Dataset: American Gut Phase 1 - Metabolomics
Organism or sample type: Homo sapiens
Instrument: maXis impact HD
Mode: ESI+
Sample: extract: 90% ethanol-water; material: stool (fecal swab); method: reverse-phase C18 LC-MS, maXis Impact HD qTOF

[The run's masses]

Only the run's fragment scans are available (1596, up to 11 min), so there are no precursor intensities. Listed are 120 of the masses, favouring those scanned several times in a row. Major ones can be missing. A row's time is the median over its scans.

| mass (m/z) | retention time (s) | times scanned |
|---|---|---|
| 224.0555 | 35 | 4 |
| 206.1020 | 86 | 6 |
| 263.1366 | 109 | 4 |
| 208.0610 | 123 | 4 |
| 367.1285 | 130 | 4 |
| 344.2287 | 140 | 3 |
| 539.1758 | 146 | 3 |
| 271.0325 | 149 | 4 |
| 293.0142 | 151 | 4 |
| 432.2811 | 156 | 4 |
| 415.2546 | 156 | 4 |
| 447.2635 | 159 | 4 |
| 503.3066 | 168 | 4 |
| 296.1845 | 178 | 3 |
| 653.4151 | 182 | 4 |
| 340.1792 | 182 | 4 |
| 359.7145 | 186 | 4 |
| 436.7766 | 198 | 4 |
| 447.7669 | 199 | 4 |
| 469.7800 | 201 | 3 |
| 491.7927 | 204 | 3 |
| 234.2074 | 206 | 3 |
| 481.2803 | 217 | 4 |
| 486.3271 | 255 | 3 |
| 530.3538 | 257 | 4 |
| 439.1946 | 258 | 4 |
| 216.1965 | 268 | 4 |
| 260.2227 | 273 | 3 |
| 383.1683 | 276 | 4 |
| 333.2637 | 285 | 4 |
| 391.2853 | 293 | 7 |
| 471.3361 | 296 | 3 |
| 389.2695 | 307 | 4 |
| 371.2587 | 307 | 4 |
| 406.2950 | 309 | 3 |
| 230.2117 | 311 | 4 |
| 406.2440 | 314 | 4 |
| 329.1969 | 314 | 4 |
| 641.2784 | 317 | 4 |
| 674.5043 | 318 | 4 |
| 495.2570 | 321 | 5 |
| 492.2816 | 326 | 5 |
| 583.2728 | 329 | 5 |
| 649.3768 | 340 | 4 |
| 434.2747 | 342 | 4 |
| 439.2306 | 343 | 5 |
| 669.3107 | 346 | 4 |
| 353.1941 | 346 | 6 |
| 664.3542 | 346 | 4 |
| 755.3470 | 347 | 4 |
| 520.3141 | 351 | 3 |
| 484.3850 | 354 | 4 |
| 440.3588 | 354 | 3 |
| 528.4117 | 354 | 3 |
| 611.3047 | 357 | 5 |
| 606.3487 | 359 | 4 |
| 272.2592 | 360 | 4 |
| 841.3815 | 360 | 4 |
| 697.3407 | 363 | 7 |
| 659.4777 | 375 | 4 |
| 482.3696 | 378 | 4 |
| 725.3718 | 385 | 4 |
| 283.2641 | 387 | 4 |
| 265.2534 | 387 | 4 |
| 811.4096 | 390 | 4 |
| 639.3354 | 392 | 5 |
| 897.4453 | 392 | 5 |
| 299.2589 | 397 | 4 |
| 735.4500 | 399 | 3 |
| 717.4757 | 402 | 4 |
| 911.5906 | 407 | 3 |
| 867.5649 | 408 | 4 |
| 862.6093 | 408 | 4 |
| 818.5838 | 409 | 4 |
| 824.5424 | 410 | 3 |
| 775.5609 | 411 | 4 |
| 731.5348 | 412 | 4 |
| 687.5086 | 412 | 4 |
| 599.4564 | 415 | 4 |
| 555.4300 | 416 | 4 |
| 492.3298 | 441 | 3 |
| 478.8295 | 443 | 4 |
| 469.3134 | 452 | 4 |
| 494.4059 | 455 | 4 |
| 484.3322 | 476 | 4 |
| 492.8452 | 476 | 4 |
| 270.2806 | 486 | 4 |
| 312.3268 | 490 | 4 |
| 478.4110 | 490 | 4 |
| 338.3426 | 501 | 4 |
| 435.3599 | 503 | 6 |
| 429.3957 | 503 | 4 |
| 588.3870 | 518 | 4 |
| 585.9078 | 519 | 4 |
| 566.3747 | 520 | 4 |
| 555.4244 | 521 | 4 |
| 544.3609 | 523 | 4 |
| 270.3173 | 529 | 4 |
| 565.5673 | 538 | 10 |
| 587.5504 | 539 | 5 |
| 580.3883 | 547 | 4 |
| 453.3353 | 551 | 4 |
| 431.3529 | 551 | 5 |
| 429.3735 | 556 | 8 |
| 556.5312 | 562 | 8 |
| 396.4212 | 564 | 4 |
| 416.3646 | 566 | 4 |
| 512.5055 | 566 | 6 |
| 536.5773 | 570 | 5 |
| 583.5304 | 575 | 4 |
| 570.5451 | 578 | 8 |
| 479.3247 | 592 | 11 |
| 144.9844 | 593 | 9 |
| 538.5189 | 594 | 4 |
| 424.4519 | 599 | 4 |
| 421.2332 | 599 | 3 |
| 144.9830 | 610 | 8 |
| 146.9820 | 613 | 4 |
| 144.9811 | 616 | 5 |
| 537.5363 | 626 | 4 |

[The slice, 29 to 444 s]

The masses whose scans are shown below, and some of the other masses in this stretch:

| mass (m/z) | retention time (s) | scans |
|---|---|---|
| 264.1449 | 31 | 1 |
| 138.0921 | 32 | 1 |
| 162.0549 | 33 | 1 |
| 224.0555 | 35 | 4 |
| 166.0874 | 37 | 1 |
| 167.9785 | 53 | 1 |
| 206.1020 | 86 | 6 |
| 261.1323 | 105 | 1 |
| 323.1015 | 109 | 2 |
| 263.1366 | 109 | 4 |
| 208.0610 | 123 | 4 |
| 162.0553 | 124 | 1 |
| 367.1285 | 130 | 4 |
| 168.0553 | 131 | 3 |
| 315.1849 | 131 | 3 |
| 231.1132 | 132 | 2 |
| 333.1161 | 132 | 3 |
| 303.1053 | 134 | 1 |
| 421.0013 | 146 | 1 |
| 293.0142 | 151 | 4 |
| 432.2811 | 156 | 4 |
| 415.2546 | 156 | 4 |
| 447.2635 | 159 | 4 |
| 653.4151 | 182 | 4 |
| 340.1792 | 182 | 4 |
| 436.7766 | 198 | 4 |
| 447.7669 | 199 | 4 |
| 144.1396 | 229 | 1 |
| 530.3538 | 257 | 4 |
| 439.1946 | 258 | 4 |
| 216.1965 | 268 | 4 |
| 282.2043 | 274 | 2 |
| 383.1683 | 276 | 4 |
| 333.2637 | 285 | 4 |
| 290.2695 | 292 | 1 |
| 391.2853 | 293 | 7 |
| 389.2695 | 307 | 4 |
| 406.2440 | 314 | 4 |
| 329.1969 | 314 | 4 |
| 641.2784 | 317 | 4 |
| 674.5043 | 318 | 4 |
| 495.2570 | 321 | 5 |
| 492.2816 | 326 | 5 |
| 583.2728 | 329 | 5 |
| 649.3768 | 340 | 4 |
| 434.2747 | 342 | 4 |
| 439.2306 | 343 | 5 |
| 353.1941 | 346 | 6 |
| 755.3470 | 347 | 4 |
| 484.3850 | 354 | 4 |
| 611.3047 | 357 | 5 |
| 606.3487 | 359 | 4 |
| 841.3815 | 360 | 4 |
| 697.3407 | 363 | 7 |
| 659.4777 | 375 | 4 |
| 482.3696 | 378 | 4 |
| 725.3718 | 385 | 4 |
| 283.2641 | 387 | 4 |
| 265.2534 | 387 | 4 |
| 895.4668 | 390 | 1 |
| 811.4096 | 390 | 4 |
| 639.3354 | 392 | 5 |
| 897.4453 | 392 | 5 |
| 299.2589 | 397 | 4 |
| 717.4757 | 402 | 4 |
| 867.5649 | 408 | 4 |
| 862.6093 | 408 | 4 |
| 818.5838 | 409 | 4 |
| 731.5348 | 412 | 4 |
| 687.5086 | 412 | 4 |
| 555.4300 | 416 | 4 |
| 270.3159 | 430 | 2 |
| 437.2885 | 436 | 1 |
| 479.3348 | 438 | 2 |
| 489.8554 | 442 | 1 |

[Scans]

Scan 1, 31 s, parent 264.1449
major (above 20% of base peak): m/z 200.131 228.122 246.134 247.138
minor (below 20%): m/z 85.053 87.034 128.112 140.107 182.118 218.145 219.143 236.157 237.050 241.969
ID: Best ion formula, uncertain: C11H22NO6+.
Peak assignments: 140.107: C8H14NO+ | 182.118: C10H16NO2+ | 228.122: C11H18NO4+ (2 H2O lost) | 246.134: C11H20NO5+ (H2O lost)

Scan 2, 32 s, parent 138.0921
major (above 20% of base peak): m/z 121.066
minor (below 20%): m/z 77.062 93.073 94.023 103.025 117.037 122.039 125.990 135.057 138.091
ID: Ion formula C8H12NO+; adduct and structure open. This scan alone may not settle the call.

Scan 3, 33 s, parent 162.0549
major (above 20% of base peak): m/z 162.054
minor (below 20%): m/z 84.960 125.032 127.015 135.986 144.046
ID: Best ion formula, uncertain: C9H8NO2+.

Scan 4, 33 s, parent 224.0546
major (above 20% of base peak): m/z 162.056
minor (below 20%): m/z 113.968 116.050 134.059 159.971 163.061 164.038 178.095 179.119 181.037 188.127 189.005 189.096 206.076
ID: Ion formula C10H10NO5+; adduct and structure open. This scan alone may not settle the call.

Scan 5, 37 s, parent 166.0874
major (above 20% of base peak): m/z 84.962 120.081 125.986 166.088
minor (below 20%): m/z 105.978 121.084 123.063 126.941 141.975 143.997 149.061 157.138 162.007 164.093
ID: Losses from the precursor: CH2O2 to 120.081. By mass alone: 120.081 C8H10N+. No formula scored well. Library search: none.

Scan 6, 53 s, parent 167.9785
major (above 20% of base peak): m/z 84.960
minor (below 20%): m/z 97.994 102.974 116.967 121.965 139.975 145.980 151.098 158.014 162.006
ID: Reads as inorganic or metal-containing ion.

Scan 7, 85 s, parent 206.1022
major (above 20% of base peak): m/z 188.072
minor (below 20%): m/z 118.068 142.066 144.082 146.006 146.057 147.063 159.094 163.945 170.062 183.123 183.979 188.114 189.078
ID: Best ion formula, uncertain: C8H16NO5+. The call may need more than this one scan. Much of the strong signal is not assigned to this ion.

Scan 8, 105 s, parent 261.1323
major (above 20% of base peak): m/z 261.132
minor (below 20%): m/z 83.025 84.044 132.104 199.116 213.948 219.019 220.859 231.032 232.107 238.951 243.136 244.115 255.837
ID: By mass alone: 84.044 C4H6NO+, 83.025 C3H3N2O+. No formula scored well. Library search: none.

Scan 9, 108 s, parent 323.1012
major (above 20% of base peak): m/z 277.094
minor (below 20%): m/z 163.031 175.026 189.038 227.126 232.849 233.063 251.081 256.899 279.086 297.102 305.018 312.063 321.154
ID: Best ion formula, uncertain: C18H15N2O4+. This scan alone may not settle the call.

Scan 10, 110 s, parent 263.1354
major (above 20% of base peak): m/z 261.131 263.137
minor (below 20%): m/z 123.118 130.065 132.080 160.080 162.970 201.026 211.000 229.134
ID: Best ion formula, uncertain: C12H20N2NaO3+. This ion alone may not settle the call.

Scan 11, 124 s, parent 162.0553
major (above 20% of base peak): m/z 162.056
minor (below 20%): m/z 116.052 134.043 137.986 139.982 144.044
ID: Ion formula C9H8NO2+; adduct and structure open. Possibly formed in the source.

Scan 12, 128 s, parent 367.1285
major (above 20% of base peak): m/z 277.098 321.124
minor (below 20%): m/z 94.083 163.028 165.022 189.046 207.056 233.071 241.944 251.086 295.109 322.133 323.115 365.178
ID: Best ion formula, uncertain: C20H19N2O5+.
Peak assignments: 207.056: C13H7N2O+ | 233.071: C15H9N2O+ | 277.098: C17H13N2O2+ (C3H6O3 lost) | 295.109: C17H15N2O3+ (C3H4O2 lost) | 321.124: C19H17N2O3+ (CH2O2 lost)

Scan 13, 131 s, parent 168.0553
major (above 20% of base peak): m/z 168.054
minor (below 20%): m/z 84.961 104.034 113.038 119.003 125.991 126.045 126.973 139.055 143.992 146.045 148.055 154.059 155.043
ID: Losses from the precursor: C2H2O to 126.045. By mass alone: 113.038 C9H5+. No formula scored well. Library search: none.

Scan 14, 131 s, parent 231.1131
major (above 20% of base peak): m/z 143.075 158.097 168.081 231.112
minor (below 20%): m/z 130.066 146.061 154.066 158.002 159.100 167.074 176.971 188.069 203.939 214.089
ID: [M+H]+ of C13H14N2O2, probably Tetrahydroharman-3-carboxylic acid, CC1NC(C(=O)O)Cc2c1[nH]c1ccccc21. Likely class: Harmala alkaloids. This scan alone may not settle the call.
Peak assignments: 158.097: C11H12N+ (C2H3NO2 lost) | 168.081: C12H10N+ (CH5NO2 lost) | 188.069: C11H10NO2+ (C2H5N lost) | 231.112: precursor
Ranked candidates for C13H14N2O2 [M+H]+: Tetrahydroharman-3-carboxylic acid, CC1NC(C(=O)O)Cc2c1[nH]c1ccccc21 (77%) | none of these (23%)

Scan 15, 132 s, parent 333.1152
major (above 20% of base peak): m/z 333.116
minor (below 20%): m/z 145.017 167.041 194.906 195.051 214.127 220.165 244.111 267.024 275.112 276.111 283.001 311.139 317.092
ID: Best ion formula, uncertain: C12H22NaO9+. This scan alone may not settle the call.

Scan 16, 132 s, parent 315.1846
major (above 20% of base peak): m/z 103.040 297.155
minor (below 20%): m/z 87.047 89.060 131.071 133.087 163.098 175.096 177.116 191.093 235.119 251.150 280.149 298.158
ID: Reads as magnesium adduct ion (MgC15H31O3S+).

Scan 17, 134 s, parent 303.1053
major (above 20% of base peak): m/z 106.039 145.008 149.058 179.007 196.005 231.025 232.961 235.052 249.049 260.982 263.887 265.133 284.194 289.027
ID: By mass alone: 106.039 C5H4N3+. No formula scored well. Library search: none.

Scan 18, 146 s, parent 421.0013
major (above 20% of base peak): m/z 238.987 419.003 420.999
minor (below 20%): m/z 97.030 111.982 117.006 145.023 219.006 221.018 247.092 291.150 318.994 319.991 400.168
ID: No formula scored well. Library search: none.

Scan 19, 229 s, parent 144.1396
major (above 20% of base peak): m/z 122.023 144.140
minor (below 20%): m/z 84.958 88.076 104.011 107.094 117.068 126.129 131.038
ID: Losses from the precursor: H2O to 126.129. By mass alone: 88.076 C4H10NO+. No formula scored well. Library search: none.

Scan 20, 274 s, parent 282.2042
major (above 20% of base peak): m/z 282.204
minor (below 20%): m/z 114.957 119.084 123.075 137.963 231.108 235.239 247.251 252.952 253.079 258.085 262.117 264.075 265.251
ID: Best ion formula, uncertain: C14H29NNaO3+. This ion alone may not settle the call.

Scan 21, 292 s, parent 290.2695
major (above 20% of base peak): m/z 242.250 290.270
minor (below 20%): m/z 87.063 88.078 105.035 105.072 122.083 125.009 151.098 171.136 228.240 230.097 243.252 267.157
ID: Ion formula C16H36NO3+; adduct and structure open. This scan alone may not settle the call.

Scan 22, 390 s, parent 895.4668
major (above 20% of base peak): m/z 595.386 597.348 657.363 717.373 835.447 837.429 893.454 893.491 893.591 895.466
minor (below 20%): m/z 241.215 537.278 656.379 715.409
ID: Losses from the precursor: C2H4O2 to 835.447. No formula scored well. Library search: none.

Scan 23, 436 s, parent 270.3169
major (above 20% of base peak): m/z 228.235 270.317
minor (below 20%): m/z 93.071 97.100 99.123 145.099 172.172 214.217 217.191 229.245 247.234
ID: Best ion formula, uncertain: C18H40N+. This scan alone may not settle the call.

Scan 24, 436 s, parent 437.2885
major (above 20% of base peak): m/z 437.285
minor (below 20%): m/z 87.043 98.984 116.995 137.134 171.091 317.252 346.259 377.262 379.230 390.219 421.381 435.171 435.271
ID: Best ion formula, uncertain: C23H42NaO6+. This scan alone may not settle the call.

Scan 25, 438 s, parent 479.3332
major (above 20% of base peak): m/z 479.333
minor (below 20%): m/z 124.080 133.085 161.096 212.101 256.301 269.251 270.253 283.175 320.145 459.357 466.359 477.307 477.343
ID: Best ion formula, uncertain: C28H47O6+. This scan alone may not settle the call.

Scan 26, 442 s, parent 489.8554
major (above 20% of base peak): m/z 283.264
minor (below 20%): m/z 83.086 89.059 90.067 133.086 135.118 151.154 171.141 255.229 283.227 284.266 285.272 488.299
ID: By mass alone: 133.086 C6H13O3+, 89.059 C4H9O2+. No formula scored well. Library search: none.

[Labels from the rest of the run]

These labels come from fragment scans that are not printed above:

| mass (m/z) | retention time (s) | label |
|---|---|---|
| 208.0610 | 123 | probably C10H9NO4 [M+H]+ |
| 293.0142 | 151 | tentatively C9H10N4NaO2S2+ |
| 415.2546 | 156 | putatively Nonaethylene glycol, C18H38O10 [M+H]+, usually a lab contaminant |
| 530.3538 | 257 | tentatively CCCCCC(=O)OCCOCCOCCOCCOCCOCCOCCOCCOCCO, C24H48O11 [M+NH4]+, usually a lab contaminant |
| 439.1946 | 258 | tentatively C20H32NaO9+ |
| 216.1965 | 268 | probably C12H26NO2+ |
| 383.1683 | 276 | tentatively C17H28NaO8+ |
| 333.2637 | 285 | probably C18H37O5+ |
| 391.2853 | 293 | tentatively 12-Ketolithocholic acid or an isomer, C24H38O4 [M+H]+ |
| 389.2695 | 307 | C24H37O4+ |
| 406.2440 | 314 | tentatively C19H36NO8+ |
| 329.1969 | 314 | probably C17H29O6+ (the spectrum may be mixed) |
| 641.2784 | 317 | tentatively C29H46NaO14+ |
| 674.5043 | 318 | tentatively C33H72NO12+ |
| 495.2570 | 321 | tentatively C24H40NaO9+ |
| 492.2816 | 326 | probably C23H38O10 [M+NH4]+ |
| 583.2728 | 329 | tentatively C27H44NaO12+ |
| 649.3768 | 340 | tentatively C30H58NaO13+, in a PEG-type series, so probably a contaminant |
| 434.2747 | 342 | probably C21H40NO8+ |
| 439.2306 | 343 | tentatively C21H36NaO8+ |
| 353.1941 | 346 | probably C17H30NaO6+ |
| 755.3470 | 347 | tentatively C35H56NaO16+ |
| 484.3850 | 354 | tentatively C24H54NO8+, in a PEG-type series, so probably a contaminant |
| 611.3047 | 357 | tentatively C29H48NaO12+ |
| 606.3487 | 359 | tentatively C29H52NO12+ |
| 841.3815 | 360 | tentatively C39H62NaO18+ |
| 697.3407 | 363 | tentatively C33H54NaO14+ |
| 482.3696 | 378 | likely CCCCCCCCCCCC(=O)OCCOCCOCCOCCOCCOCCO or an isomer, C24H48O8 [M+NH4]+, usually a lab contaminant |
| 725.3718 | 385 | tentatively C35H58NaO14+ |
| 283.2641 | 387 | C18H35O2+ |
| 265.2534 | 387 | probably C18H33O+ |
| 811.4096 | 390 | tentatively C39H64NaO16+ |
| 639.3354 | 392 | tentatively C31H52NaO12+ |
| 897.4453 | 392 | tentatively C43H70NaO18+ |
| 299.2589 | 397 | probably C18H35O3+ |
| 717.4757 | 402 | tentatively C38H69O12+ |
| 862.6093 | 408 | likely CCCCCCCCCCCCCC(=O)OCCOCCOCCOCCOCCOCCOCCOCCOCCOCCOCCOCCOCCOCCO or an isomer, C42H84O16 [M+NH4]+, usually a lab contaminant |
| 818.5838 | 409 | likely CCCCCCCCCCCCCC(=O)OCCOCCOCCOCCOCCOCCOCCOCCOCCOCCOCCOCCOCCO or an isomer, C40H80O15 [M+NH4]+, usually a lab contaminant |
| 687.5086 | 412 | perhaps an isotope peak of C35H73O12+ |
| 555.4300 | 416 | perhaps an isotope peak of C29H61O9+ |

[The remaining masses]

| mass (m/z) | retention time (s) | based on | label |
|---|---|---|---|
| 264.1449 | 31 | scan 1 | tentatively C11H22NO6+ |
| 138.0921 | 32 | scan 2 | probably C8H12NO+ |
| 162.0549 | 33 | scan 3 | tentatively C9H8NO2+ |
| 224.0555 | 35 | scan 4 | probably C10H10NO5+ |
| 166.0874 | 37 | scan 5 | unknown |
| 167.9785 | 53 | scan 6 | probably an inorganic or metal-containing ion |
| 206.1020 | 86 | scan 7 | tentatively C8H16NO5+ (the spectrum may be mixed) |
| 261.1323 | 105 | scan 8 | unknown |
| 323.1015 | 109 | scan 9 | tentatively C18H15N2O4+ |
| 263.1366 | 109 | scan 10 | tentatively C12H20N2NaO3+ |
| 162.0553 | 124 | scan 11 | probably C9H8NO2+ |
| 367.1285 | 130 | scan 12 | tentatively C20H19N2O5+ |
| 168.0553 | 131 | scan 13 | unknown |
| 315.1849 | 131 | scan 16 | probably a magnesium adduct ion |
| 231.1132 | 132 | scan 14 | likely Tetrahydroharman-3-carboxylic acid, C13H14N2O2 [M+H]+ |
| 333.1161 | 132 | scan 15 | tentatively C12H22NaO9+ |
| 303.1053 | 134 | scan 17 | unknown |
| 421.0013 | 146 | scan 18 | unknown |
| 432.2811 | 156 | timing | probably [M+NH4]+ of the molecule that gives 415.2546 (putatively Nonaethylene glycol), usually a lab contaminant |
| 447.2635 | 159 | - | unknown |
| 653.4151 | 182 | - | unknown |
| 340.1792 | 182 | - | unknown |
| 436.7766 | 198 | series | probably an ethoxylated polymer, one of a series 44.026 Da apart in neutral mass |
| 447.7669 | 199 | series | probably an ethoxylated polymer, one of a series 44.026 Da apart in neutral mass |
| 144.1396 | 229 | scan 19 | unknown |
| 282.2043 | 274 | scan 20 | tentatively C14H29NNaO3+ |
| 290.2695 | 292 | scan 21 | probably C16H36NO3+ |
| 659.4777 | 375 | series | probably an ethoxylated polymer, one of a series 44.026 Da apart in neutral mass |
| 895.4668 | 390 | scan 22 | unknown |
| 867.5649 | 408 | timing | probably [M+Na]+ of the molecule that gives 862.6093 (C42H84O16), usually a lab contaminant |
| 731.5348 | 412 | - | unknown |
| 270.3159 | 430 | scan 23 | tentatively C18H40N+ |
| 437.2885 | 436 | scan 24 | tentatively C23H42NaO6+ |
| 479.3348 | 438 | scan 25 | tentatively C28H47O6+ |
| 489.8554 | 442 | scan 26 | unknown |

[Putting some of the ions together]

- At 156 s, 2 masses probably come from one molecule, putatively Nonaethylene glycol (C18H38O10), usually a lab contaminant: 415.2546 [M+H]+ and 432.2811 [M+NH4]+.
- At 408 s, 2 masses probably come from one molecule, likely CCCCCCCCCCCCCC(=O)OCCOCCOCCOCCOCCOCCOCCOCCOCCOCCOCCOCCOCCOCCO or an isomer (C42H84O16), usually a lab contaminant: 862.6093 [M+NH4]+ and 867.5649 [M+Na]+.